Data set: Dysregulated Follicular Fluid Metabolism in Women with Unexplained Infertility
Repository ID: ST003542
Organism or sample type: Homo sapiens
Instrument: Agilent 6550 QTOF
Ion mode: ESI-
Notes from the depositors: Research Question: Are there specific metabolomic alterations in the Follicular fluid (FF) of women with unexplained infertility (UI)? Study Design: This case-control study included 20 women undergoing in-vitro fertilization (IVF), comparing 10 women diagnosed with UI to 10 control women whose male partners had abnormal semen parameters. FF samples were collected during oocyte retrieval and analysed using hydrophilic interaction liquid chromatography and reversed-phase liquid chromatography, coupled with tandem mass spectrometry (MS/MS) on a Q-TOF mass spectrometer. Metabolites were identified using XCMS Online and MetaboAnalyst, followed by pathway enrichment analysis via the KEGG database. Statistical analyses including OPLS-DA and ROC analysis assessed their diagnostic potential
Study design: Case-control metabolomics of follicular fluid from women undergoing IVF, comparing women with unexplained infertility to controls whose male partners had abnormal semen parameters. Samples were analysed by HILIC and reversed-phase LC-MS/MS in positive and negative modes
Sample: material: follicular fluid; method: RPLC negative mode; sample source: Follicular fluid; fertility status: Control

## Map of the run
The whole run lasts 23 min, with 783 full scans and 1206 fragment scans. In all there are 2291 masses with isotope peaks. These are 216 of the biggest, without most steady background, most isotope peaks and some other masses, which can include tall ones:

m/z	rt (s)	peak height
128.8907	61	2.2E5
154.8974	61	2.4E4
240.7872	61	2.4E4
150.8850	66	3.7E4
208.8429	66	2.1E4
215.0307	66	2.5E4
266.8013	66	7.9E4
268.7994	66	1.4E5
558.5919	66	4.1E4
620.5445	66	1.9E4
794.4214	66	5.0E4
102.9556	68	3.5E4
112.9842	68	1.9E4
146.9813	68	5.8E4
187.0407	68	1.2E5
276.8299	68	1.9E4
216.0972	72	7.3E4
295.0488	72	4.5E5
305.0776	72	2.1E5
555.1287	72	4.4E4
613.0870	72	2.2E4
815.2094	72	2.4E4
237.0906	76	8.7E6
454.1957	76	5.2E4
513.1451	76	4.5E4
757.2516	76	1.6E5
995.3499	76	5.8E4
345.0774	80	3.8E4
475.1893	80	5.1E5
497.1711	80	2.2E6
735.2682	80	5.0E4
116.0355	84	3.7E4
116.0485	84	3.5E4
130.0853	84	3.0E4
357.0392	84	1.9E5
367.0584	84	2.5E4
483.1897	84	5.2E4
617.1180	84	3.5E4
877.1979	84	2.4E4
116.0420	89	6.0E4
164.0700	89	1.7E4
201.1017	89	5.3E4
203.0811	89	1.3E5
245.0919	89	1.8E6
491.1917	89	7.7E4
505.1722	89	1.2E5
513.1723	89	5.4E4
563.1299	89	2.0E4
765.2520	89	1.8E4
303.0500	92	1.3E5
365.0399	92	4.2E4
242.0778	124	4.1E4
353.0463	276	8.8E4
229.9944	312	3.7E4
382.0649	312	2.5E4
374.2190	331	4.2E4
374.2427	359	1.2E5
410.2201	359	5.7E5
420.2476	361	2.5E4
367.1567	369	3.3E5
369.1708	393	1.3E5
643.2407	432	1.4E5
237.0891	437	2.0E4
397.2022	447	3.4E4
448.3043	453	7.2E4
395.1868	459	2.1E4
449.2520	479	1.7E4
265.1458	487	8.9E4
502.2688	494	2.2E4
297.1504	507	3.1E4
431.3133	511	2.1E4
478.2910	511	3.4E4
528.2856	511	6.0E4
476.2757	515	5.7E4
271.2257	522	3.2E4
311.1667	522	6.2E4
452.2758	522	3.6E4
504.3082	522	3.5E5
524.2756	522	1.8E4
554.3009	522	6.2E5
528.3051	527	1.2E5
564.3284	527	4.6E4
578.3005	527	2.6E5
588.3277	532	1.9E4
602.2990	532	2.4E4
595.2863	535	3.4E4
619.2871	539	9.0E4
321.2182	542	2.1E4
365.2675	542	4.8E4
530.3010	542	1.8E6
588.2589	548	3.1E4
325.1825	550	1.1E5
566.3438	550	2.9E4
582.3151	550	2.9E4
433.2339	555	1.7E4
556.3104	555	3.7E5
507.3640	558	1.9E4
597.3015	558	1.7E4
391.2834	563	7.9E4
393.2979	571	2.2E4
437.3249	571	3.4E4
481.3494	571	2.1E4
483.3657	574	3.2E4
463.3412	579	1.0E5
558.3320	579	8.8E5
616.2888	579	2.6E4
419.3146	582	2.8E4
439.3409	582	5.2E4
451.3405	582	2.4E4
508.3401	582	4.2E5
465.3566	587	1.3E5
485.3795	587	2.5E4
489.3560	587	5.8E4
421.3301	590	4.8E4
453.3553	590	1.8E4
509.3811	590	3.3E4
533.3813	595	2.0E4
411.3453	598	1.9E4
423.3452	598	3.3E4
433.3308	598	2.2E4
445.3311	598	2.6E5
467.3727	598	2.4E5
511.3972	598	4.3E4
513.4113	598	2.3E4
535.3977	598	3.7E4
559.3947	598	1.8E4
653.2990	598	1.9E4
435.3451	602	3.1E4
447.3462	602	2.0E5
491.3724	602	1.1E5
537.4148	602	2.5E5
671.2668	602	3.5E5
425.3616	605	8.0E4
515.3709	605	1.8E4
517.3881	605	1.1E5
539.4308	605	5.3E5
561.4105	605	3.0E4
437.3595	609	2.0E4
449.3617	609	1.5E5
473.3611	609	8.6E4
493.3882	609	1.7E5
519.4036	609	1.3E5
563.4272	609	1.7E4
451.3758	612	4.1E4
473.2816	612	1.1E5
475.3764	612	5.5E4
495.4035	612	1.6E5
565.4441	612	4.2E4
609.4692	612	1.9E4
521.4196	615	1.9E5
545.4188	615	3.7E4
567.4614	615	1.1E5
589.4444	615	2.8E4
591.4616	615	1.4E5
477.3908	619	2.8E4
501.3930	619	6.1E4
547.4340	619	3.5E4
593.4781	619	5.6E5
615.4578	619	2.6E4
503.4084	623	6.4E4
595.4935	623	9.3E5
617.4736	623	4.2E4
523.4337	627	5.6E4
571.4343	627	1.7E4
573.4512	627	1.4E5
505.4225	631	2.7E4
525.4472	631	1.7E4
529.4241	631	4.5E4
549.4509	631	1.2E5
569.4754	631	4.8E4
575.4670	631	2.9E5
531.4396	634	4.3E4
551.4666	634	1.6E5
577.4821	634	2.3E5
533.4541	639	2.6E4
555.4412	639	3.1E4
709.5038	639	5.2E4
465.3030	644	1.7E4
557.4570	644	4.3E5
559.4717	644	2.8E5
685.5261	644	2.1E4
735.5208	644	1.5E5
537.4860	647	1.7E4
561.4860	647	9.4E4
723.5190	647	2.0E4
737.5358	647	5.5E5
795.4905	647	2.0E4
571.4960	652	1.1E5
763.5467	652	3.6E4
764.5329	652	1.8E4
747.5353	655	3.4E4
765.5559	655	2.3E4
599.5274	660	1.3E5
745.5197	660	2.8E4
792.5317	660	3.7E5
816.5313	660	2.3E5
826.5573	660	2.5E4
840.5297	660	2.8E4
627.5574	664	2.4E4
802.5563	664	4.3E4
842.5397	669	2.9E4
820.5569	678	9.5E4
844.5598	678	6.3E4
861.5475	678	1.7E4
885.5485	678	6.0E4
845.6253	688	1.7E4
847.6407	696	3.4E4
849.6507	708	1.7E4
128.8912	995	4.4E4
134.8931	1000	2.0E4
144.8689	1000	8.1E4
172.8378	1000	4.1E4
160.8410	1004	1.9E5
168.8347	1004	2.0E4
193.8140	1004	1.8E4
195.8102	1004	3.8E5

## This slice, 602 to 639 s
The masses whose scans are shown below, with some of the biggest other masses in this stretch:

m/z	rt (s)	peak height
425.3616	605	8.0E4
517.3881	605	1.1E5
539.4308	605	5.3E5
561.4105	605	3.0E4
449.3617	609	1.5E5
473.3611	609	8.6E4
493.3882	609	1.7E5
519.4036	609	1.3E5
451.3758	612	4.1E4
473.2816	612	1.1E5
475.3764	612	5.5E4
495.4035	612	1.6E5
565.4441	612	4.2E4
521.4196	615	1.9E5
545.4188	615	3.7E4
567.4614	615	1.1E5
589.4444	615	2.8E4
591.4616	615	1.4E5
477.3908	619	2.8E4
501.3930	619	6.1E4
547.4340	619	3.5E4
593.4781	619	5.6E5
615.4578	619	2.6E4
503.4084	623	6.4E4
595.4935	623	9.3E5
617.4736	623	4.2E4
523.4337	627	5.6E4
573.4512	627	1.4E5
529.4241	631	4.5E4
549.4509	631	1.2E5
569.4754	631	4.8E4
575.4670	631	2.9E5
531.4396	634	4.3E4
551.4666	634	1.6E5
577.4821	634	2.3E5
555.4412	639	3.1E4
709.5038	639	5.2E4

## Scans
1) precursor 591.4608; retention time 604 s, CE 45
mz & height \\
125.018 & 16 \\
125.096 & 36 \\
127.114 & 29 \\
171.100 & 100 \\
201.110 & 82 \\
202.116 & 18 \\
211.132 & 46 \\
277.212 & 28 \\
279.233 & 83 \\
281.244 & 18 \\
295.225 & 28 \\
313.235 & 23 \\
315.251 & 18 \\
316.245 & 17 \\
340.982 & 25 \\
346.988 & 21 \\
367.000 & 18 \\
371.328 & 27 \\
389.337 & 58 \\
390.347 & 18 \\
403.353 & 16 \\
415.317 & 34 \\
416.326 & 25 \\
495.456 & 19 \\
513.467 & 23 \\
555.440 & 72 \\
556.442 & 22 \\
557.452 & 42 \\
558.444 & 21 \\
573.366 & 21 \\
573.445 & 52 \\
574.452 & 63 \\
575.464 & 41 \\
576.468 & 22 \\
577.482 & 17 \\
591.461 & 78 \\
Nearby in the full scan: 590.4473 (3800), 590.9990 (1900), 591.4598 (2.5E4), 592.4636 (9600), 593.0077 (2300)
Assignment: Precursor loses 2 H2O to 555.440. Assigned product ions: 573.445 C36H61O5-, 555.440 C36H59O4-, 211.132 C12H19O3-, 171.100 C9H15O3-. Tentative composition C36H63O6-.

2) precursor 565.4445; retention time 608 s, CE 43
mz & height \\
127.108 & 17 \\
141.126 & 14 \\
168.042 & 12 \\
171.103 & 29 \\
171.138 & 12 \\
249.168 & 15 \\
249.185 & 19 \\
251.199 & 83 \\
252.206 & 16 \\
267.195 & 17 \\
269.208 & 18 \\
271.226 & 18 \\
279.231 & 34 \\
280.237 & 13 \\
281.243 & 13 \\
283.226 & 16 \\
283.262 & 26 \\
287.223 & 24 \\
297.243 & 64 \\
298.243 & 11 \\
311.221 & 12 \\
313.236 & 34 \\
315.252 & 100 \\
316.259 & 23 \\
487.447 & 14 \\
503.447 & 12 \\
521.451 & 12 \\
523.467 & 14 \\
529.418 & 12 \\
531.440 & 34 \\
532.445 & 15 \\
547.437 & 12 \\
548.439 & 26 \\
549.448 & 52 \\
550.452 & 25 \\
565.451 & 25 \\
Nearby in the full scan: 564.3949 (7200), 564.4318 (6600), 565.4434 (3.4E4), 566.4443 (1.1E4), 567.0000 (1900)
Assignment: Peaks explained: 315.252 C18H35O4-, 251.199 C16H27O2-. Tentative composition C34H61O6-.

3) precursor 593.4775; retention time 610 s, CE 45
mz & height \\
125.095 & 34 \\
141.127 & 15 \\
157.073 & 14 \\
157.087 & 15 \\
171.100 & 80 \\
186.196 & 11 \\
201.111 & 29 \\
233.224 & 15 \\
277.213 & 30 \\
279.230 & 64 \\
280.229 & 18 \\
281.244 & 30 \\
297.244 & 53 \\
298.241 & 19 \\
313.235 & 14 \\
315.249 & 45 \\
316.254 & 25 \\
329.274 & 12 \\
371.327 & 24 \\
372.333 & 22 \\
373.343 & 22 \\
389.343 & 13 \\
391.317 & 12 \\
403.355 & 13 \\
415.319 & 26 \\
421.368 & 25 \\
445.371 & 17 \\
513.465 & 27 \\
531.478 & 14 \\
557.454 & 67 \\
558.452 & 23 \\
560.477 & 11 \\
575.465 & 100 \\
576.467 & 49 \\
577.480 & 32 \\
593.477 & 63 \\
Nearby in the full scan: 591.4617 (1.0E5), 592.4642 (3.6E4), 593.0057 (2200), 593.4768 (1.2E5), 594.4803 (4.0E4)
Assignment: Precursor loses H2O to 575.465, 2 H2O to 557.454. Tentative composition C36H65O6-. This scan alone may not settle the call.

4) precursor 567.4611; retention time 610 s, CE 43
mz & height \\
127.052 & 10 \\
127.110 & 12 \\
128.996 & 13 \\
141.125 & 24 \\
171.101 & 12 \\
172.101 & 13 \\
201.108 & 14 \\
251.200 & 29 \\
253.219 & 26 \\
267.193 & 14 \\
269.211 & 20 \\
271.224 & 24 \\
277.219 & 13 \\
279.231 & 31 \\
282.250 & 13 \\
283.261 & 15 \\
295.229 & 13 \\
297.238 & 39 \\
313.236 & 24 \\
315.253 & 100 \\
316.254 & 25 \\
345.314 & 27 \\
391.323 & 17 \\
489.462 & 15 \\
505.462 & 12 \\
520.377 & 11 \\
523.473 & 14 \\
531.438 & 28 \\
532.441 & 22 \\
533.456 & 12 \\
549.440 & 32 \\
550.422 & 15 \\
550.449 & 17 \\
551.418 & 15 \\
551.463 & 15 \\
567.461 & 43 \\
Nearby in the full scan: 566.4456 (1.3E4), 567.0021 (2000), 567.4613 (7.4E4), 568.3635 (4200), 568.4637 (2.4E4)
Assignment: Precursor loses 2 H2O to 531.438, CO2 to 523.473.

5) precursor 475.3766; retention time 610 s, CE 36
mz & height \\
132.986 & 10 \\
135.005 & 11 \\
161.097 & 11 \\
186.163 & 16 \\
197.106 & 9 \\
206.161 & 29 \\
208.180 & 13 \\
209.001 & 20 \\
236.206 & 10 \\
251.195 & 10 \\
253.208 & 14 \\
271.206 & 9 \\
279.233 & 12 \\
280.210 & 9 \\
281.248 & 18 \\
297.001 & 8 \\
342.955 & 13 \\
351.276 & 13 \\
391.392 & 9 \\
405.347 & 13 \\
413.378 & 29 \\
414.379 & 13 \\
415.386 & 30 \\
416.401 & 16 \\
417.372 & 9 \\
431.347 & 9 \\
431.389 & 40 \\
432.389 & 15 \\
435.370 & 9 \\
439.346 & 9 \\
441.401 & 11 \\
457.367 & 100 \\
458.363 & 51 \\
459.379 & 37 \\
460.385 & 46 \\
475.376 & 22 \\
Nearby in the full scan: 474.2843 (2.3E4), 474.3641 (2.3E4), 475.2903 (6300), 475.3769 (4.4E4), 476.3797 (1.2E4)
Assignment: Precursor loses H2O to 457.367, CO2 to 431.389. Tentative composition C30H51O4-. This scan alone may not settle the call. Much of the strong signal is not assigned to this ion.

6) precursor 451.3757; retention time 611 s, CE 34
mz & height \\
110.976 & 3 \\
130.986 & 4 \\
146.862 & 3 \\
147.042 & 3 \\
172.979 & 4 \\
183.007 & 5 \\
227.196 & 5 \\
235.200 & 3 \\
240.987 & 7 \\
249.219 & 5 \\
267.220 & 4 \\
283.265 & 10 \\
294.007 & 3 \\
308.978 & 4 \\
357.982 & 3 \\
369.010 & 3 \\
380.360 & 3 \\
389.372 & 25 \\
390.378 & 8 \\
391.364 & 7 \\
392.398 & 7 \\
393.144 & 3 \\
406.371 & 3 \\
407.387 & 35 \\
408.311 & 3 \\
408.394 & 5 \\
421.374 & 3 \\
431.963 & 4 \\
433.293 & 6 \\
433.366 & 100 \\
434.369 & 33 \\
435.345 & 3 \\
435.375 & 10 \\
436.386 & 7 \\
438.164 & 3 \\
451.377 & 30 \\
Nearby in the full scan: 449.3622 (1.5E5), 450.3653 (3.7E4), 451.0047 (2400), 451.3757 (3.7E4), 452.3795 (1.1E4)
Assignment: Assigned product ions: 433.366 C28H49O3-, 407.387 C27H51O2-, 249.219 C17H29O-. Composition C28H51O4-; not identified further.

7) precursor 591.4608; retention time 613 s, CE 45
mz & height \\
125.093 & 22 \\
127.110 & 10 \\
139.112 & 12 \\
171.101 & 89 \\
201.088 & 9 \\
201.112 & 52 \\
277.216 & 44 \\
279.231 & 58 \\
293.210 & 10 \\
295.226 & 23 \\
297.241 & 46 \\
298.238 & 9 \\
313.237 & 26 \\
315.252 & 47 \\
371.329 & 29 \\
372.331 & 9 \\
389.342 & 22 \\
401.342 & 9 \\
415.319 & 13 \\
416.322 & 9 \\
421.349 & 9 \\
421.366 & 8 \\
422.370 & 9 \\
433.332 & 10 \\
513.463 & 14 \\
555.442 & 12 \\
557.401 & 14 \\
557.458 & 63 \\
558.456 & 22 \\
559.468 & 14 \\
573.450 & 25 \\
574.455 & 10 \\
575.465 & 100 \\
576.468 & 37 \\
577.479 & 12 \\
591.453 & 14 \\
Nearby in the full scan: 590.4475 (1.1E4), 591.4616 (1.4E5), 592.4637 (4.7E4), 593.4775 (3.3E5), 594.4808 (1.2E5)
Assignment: Precursor loses H2O to 573.450, 2 H2O to 555.442. Tentative composition C36H63O6-. This scan alone may not settle the call.

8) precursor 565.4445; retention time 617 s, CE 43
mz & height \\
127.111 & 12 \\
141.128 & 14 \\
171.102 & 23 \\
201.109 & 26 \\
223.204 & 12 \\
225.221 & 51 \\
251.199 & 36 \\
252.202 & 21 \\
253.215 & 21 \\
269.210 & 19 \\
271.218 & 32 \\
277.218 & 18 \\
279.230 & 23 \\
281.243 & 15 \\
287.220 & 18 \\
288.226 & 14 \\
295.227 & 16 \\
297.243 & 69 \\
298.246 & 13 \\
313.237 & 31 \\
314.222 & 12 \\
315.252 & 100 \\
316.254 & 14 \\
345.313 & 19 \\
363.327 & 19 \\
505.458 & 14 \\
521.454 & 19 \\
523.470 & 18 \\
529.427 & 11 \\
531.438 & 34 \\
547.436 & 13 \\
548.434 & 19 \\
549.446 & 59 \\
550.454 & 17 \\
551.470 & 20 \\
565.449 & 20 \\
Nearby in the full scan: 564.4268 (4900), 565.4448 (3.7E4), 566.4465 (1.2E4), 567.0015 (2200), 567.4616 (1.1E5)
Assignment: Assigned ions: 315.252 C18H35O4-, 297.243 C18H33O3-, 225.221 C15H29O-. Tentative composition C34H61O6-.

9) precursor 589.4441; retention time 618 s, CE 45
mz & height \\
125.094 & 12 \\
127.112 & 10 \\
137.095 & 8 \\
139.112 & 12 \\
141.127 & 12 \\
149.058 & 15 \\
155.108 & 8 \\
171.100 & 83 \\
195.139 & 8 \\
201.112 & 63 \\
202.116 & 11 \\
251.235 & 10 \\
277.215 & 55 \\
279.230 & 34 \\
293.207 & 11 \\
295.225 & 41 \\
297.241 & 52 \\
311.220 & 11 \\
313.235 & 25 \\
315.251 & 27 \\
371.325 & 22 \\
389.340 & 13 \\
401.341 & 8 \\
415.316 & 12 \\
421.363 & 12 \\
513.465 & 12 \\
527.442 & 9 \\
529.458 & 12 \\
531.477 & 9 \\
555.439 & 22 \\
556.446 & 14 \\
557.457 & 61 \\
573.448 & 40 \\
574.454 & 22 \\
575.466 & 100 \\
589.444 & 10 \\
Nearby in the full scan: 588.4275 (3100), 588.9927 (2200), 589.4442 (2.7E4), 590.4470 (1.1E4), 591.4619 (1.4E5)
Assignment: Tentative composition C36H61O6-. This scan alone may not settle the call.

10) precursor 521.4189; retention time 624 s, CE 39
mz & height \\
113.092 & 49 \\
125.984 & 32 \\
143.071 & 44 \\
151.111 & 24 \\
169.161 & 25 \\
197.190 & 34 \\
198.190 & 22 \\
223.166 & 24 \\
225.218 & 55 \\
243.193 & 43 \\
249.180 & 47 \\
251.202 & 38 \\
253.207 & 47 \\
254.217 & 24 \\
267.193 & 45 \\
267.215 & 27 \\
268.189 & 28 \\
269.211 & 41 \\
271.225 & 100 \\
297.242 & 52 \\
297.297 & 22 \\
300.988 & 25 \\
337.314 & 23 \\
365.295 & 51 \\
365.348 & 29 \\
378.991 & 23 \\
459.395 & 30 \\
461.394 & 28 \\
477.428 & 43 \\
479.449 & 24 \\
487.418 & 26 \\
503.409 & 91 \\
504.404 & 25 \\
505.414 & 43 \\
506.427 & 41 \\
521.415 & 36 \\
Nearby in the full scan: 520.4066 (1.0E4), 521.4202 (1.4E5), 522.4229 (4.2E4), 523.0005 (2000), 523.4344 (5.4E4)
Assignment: Precursor loses H2O to 503.409, CO2 to 477.428. Tentative composition C32H57O5-. This scan alone may not settle the call. Much of the strong signal is not assigned to this ion.

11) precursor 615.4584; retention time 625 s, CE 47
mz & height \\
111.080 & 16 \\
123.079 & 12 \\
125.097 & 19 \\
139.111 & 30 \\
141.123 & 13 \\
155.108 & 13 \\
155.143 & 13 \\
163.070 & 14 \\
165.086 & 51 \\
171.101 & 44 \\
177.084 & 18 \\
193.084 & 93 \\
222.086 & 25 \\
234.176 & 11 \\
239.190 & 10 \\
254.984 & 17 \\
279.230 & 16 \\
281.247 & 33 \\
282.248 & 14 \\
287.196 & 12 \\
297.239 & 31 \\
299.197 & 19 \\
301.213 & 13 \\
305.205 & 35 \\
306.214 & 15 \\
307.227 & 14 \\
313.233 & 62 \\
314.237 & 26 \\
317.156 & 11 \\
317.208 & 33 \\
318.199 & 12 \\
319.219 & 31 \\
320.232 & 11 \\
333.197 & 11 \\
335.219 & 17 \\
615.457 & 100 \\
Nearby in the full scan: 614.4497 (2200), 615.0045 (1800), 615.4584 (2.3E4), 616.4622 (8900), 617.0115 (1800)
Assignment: Ion C36H64NaO6-, likely [M+Na-2H]- of C36H66O6; structure open. This ion alone may not settle the call.

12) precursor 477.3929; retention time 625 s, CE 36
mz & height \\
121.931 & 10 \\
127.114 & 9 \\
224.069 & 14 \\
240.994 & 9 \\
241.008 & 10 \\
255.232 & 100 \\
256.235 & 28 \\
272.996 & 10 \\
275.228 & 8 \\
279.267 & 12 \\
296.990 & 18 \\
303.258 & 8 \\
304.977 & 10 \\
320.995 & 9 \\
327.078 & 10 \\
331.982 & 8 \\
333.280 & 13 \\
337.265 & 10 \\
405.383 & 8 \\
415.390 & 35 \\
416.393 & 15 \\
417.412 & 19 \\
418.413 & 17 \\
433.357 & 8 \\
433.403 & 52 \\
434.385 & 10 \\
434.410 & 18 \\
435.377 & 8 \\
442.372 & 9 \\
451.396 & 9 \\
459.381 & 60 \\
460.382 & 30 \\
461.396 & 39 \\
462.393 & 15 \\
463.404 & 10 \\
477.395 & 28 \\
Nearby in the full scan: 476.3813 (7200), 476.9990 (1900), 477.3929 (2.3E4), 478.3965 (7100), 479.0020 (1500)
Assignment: Precursor loses H2O to 459.381, CO2 to 433.403. Fragments: 459.381 C30H51O3-, 255.232 C16H31O2-. Tentative composition C30H53O4-.
Possible structures for C30H54O4 [M-H]- (probability):
  2-decyl-3-[(7Z,10Z)-hexadeca-7,10-dienyl]butanedioic acid, CCCCCC=CCC=CCCCCCCC(C(=O)O)C(CCCCCCCCCC)C(=O)O 13%
  other 87%

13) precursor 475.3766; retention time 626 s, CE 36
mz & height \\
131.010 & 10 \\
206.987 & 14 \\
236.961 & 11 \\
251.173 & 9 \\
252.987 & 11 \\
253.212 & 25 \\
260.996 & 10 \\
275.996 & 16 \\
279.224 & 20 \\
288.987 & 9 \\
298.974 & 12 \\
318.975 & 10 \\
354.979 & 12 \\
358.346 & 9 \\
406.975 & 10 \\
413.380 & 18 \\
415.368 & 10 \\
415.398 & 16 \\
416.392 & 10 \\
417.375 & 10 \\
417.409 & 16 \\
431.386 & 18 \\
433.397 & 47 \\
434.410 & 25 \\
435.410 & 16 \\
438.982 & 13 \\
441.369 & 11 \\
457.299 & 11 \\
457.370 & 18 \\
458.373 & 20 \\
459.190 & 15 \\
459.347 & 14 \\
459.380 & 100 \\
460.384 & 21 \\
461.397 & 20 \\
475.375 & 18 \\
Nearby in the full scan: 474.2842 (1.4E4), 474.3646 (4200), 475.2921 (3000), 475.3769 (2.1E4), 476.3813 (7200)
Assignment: Precursor loses CO2 to 431.386. Tentative composition C30H51O4-. Much of the strong signal is not assigned to this ion.

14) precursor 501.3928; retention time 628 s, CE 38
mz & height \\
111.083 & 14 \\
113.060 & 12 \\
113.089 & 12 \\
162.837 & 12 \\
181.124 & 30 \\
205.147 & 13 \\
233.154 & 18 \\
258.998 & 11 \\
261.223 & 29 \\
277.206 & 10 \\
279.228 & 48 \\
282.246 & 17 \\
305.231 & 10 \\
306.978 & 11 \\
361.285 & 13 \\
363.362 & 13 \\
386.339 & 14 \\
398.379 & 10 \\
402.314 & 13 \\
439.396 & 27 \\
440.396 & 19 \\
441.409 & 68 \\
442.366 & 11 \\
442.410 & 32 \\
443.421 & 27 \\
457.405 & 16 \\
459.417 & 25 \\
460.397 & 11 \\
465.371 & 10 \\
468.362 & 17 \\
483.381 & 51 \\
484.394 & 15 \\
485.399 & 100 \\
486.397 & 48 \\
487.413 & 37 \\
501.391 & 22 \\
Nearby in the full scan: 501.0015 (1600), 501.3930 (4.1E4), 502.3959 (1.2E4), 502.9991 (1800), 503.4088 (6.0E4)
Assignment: Precursor loses H2O to 483.381, 2 H2O to 465.371. By mass alone: 113.060 C6H9O2-.

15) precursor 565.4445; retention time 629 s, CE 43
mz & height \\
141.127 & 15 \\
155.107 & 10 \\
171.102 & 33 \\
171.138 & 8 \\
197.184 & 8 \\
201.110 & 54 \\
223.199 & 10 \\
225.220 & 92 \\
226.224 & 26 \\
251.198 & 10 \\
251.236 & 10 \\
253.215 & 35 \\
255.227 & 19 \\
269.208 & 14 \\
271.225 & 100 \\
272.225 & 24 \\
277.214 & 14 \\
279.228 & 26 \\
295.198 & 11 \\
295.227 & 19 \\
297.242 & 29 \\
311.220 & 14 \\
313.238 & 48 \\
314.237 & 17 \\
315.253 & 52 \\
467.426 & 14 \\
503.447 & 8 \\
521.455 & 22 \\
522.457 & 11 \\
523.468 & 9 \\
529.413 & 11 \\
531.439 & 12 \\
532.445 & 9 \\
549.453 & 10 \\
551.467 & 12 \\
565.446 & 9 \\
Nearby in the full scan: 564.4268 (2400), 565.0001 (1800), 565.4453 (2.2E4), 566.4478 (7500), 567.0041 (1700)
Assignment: Precursor loses CO2 to 521.455. Tentative composition C34H61O6-. This scan alone may not settle the call.

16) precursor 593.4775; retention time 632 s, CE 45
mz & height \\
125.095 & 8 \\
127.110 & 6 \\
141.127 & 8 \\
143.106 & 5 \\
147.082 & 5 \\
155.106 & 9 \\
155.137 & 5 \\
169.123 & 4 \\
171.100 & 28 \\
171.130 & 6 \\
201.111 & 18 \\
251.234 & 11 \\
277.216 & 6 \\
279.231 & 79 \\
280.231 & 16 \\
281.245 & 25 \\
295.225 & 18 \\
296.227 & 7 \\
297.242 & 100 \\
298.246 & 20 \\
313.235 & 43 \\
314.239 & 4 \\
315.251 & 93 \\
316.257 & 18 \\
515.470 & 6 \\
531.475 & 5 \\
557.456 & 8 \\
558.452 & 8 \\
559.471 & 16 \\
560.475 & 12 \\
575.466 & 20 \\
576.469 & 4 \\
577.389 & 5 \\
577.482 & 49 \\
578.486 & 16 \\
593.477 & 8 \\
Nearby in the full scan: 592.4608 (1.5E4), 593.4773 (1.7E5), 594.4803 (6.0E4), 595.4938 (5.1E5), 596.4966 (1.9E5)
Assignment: Comes out with scan 11, and the two masses fit one molecule, C36H66O6, as [M+Na-2H]- there and [M-H]- here. So this ion is probably C36H65O6-.

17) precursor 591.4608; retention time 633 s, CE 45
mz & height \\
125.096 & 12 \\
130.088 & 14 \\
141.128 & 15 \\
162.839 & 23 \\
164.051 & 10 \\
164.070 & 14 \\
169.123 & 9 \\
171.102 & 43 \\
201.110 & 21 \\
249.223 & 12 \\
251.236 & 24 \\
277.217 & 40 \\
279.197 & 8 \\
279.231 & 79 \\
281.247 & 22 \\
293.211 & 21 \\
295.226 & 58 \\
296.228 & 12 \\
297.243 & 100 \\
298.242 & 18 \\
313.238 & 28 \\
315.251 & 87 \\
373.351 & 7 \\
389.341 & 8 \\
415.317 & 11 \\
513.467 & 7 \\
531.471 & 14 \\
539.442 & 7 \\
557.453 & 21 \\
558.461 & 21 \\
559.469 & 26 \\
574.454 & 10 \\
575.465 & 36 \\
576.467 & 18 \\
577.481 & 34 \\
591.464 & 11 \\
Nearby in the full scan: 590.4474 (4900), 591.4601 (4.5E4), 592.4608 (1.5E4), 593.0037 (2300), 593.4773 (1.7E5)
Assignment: The ion at 295.226 would be the monomer if this is a proton-bound dimer. By mass alone: 171.102 C9H15O3-, 141.128 C9H17O-.

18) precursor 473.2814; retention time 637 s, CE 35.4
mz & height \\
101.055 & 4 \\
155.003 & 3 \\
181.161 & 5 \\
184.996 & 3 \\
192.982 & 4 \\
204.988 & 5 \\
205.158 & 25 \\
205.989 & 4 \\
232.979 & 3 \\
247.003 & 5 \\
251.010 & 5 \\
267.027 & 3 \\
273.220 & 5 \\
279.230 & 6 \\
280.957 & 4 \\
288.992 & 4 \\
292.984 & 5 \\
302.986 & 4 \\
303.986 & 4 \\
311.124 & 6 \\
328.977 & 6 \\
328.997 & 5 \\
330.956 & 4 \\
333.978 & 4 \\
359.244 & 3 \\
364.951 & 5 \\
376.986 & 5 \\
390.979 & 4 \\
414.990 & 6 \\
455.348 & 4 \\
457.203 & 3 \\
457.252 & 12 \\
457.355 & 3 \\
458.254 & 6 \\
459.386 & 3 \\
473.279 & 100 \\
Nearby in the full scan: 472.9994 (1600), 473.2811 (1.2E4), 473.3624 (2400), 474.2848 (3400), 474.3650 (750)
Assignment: Tentative composition C28H42O4P-. This scan alone may not settle the call.

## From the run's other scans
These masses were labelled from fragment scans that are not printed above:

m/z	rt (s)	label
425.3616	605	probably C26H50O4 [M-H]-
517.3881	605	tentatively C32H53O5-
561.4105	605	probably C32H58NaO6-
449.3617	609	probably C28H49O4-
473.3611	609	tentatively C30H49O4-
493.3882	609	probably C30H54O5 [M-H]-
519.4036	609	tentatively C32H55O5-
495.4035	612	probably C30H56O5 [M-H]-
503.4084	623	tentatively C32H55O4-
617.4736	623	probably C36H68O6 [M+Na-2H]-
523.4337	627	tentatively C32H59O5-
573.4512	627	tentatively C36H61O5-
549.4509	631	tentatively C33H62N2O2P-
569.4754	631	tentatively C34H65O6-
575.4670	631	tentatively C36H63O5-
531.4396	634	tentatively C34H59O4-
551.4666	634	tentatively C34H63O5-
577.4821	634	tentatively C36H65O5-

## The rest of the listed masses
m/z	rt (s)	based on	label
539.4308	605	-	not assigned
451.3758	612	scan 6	C28H51O4-
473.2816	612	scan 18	tentatively C28H42O4P-
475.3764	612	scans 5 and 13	tentatively C30H51O4- (the spectrum may be mixed)
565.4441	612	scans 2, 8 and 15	tentatively C34H61O6-
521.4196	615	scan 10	tentatively C32H57O5- (the spectrum may be mixed)
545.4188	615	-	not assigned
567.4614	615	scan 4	not assigned
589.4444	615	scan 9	tentatively C36H61O6-
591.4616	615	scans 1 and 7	tentatively C36H63O6-
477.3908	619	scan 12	tentatively C30H53O4-
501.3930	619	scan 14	not assigned
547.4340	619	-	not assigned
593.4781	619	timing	probably [M-H]- of the molecule that gives 615.4578 (C36H66O6)
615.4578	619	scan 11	probably C36H66O6 [M+Na-2H]-
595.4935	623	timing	probably [M-H]- of the molecule that gives 617.4736 (C36H68O6)
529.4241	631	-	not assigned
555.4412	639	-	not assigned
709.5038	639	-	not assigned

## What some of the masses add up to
- At 619 s, 2 masses probably come from one molecule, C36H66O6: 615.4578 [M+Na-2H]- and 593.4781 [M-H]-.
- At 623 s, 2 masses probably come from one molecule, C36H68O6: 617.4736 [M+Na-2H]- and 595.4935 [M-H]-.